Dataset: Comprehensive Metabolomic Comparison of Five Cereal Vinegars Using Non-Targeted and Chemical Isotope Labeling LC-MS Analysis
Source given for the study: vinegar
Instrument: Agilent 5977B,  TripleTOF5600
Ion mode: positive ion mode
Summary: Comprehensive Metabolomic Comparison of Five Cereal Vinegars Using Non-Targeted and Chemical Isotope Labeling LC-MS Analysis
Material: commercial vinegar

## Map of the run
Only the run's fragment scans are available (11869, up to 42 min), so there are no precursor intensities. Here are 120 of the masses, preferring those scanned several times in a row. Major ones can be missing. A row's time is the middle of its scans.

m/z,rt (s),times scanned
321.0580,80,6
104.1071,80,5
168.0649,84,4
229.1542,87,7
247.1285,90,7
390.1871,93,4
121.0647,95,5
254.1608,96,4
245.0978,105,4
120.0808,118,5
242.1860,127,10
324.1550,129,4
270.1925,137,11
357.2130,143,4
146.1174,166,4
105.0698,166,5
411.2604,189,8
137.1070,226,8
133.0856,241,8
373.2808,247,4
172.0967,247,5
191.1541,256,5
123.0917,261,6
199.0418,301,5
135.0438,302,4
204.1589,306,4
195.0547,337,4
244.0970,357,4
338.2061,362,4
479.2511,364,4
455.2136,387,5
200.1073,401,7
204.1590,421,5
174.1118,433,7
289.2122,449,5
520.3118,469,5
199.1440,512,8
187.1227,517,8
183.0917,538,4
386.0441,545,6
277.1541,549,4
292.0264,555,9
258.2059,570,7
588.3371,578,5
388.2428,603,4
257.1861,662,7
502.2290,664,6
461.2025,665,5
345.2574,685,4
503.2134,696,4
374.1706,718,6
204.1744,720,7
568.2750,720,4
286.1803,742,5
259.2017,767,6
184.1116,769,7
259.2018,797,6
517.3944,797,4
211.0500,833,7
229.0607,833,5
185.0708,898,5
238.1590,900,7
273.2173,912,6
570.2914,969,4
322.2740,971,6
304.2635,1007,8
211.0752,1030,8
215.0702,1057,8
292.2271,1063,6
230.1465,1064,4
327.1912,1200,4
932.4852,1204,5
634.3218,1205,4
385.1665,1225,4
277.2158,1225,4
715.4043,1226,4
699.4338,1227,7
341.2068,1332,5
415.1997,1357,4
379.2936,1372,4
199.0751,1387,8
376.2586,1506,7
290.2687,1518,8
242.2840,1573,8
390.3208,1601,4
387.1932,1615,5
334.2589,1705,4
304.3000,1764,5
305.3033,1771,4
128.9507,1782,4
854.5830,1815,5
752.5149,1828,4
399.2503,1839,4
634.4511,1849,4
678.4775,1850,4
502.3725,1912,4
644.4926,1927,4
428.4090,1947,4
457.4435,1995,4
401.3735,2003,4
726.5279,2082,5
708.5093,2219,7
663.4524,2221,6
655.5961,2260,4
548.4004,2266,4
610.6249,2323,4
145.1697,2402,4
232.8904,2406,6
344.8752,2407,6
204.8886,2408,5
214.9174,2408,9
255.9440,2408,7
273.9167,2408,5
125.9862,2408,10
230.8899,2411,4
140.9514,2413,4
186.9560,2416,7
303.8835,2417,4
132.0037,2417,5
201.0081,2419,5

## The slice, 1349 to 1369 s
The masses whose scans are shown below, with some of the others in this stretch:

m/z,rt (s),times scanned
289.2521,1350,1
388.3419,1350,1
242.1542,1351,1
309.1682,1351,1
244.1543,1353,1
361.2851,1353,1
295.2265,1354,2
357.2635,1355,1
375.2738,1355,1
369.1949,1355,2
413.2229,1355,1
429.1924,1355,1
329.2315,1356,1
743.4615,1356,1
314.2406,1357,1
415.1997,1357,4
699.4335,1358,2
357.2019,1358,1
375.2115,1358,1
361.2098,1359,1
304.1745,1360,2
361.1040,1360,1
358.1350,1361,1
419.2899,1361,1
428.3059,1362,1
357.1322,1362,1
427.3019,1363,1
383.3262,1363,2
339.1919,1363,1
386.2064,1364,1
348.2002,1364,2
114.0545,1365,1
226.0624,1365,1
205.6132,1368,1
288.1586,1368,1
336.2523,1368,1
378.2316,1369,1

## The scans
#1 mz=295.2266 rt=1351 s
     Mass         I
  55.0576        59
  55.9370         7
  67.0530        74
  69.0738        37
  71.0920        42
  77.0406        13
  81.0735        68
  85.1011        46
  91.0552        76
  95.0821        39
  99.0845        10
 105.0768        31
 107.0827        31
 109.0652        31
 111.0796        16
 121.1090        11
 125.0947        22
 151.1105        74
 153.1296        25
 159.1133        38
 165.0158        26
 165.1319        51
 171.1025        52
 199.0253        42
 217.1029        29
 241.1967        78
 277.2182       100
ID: Ion formula C18H31O3+; adduct and structure open.

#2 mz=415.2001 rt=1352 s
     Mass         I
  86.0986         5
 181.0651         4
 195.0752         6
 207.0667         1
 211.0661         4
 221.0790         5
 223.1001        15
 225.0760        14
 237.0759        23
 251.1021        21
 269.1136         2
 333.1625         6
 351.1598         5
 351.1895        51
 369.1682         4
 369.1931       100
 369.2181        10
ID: Tentative formulas, best first: C18H31N4O5S+, score 0.10. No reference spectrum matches.

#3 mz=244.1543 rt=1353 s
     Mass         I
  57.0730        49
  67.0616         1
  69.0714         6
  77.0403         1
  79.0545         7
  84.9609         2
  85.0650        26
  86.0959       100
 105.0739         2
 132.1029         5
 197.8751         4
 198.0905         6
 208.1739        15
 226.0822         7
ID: Best ion formula, uncertain: C12H22NO4+. This spectrum alone may not be enough to confirm it. Estimated probability 0.59.
Peak assignments: 79.0545 C6H7+; 85.0650 C5H9O+

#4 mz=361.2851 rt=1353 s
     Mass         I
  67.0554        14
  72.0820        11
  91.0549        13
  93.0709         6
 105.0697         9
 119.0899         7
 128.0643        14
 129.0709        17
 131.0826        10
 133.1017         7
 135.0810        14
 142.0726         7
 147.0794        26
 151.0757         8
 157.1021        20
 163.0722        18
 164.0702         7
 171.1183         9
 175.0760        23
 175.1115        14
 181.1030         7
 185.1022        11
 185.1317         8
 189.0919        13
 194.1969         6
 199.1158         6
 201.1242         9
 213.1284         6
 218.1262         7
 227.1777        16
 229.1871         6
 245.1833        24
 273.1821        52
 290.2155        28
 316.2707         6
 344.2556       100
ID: Fragments with one fitting formula: 157.1021 C12H13+, 133.1017 C10H13+, 129.0709 C10H9+, 105.0697 C8H9+, 93.0709 C7H9+, 91.0549 C7H7+, 72.0820 C4H10N+, 67.0554 C5H7+. No formula scored well. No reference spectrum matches.

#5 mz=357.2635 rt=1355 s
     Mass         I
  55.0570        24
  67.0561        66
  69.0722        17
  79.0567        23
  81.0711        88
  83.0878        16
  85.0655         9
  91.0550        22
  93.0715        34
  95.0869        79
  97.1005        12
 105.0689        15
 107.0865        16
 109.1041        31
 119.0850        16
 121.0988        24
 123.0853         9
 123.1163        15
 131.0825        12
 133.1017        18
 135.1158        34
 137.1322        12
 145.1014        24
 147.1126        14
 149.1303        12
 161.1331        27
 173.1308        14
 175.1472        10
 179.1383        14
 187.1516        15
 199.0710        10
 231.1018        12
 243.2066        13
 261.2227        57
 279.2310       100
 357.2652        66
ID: Ion formula C20H37O5+; adduct and structure open. Estimated probability 1.00.
Peak assignments: 81.0711 C6H9+; 85.0655 C5H9O+; 91.0550 C7H7+; 95.0869 C7H11+; 97.1005 C7H13+; 105.0689 C8H9+; 107.0865 C8H11+; 119.0850 C9H11+; 123.1163 C9H15+; 133.1017 C10H13+; 135.1158 C10H15+; 137.1322 C10H17+; 145.1014 C11H13+; 161.1331 C12H17+; 175.1472 C13H19+; 261.2227 C18H29O+; 279.2310 C18H31O2+; 357.2652 precursor

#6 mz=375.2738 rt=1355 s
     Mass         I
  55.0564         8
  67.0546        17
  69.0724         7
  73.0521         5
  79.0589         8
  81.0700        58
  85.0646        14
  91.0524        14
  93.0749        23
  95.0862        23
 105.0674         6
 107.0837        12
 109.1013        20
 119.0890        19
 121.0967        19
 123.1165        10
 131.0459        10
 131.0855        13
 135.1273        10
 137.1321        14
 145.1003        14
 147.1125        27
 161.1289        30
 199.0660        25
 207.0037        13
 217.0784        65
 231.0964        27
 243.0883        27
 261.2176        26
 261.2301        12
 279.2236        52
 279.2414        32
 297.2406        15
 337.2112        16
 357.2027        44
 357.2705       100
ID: Ion formula C20H39O6+; adduct and structure open. Another ion of the same compound would help confirm this. Some main peaks are unassigned, so the spectrum may be mixed.

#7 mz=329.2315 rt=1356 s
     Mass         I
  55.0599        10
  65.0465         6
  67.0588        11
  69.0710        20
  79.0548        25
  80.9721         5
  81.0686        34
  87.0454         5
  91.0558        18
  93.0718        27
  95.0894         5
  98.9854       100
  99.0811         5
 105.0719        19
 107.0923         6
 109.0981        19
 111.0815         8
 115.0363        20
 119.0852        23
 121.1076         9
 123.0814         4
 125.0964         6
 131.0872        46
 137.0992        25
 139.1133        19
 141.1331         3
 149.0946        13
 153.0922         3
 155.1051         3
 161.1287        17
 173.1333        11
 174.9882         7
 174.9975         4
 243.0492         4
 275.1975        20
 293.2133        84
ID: Ion C18H33O5+, likely [M+H]+ of C18H32O5; structure open. Some main peaks are unassigned, so the spectrum may be mixed.

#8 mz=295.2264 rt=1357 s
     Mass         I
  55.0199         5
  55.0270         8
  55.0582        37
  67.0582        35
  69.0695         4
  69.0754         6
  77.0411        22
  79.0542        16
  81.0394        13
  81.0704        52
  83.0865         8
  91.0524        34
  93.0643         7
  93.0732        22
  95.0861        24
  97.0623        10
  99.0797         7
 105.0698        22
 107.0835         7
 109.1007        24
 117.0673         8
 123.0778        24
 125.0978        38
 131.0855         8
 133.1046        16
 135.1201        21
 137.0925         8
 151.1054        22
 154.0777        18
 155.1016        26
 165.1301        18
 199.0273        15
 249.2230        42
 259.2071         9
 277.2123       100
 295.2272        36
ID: Ion formula C18H31O3+; adduct and structure open. Some main peaks are unassigned, so the spectrum may be mixed.

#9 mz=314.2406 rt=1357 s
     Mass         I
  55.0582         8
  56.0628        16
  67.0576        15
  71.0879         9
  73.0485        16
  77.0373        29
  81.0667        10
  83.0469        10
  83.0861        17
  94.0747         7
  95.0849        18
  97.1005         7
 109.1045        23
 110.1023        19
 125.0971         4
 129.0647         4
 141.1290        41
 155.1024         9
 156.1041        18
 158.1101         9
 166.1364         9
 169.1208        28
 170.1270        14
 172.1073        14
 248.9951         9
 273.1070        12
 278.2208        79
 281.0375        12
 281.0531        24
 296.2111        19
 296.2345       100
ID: Best ion formula, uncertain: C18H33O4+. What was isolated is the M+1 isotope of that ion.

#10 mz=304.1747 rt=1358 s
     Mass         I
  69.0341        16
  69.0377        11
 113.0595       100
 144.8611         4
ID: Ion formula C14H26NO6+; adduct and structure open. Estimated probability 0.93.
Peak assignments: 69.0341 C4H5O+; 113.0595 C6H9O2+

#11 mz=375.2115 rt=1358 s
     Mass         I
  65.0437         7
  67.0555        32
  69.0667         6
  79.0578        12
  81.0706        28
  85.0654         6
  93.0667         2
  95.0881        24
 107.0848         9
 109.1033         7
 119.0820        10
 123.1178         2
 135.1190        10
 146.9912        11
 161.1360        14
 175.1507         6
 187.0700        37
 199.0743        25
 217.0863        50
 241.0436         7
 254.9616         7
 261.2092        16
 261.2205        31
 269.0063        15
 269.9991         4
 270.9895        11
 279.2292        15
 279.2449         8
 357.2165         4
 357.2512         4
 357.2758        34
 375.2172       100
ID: Fragments with one fitting formula: 123.1178 C9H15+, 81.0706 C6H9+, 67.0555 C5H7+. No formula scored well. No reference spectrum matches.

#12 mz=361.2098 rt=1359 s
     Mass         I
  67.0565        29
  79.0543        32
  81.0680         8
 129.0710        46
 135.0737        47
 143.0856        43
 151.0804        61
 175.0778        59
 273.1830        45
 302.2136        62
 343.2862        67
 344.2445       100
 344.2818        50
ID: Fragments with one fitting formula: 143.0856 C11H11+, 129.0710 C10H9+, 79.0543 C6H7+. No formula scored well. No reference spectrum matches.

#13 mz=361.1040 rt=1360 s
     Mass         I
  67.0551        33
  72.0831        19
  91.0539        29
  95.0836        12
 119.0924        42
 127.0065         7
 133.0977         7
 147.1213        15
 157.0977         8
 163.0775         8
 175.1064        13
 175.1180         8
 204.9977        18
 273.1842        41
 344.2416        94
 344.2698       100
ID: Fragments with one fitting formula: 91.0539 C7H7+, 67.0551 C5H7+. No formula scored well. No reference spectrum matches.

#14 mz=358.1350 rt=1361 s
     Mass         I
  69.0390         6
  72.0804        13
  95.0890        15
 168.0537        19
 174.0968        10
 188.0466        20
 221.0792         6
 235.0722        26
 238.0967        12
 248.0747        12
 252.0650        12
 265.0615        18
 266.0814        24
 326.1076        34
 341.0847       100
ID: Best ion formula, uncertain: C20H21O6+. What was isolated is the M+1 isotope of that ion.

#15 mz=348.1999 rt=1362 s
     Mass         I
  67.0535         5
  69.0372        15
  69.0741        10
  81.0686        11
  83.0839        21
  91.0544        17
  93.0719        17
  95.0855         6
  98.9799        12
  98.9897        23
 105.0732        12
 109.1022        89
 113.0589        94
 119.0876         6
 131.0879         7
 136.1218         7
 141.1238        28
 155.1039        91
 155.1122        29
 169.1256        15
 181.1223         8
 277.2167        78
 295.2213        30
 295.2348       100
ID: Best ion formula, uncertain: C16H30NO7+. This scan alone may not settle the call. Some main peaks are unassigned, so the spectrum may be mixed.

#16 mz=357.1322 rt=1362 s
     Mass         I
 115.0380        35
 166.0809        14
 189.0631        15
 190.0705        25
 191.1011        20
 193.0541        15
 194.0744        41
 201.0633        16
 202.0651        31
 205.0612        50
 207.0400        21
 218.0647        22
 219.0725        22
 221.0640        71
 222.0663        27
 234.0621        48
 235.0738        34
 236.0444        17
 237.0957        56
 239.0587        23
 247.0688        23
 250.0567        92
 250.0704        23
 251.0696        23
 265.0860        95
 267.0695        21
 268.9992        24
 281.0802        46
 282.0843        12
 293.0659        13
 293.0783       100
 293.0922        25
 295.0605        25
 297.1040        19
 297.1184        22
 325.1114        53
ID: Ion C20H21O6+, likely [M+H]+ of C20H20O6; structure open. Some main peaks are unassigned, so the spectrum may be mixed.

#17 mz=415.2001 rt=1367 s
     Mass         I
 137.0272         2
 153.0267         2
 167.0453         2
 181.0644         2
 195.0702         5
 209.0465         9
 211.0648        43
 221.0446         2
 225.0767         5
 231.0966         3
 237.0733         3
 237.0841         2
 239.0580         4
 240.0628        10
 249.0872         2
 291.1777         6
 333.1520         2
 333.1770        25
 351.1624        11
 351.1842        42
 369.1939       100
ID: Mass differences fit CH2O2 to 369.1939, CH2O2 + H2O to 351.1842. Tentative formulas, best first: C18H31N4O5S+, score 0.12. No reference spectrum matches.

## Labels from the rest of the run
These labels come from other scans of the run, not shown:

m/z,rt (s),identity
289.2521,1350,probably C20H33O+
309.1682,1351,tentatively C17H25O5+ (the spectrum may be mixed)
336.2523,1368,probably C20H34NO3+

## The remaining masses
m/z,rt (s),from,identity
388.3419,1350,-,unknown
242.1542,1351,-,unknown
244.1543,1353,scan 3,tentatively C12H22NO4+
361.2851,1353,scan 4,unknown
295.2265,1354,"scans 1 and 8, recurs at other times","probably C18H31O3+ (perhaps background, or a peak's tail)"
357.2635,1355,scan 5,C20H37O5+
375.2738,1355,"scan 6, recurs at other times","probably C20H39O6+ (the spectrum may be mixed) (perhaps background, or a peak's tail)"
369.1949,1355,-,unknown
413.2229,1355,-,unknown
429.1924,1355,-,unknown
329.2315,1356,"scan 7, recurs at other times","probably C18H32O5 [M+H]+ (the spectrum may be mixed) (perhaps background, or a peak's tail)"
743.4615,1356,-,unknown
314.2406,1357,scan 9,perhaps an isotope peak of C18H33O4+
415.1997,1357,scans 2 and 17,unknown
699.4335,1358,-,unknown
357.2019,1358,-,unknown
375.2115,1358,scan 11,unknown
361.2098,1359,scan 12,unknown
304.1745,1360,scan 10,C14H26NO6+
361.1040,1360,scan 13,unknown
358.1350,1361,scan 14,perhaps an isotope peak of C20H21O6+
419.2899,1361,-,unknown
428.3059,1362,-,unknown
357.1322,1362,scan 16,probably C20H20O6 [M+H]+ (the spectrum may be mixed)
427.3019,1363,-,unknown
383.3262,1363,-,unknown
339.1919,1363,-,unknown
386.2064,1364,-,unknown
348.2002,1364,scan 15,tentatively C16H30NO7+ (the spectrum may be mixed)
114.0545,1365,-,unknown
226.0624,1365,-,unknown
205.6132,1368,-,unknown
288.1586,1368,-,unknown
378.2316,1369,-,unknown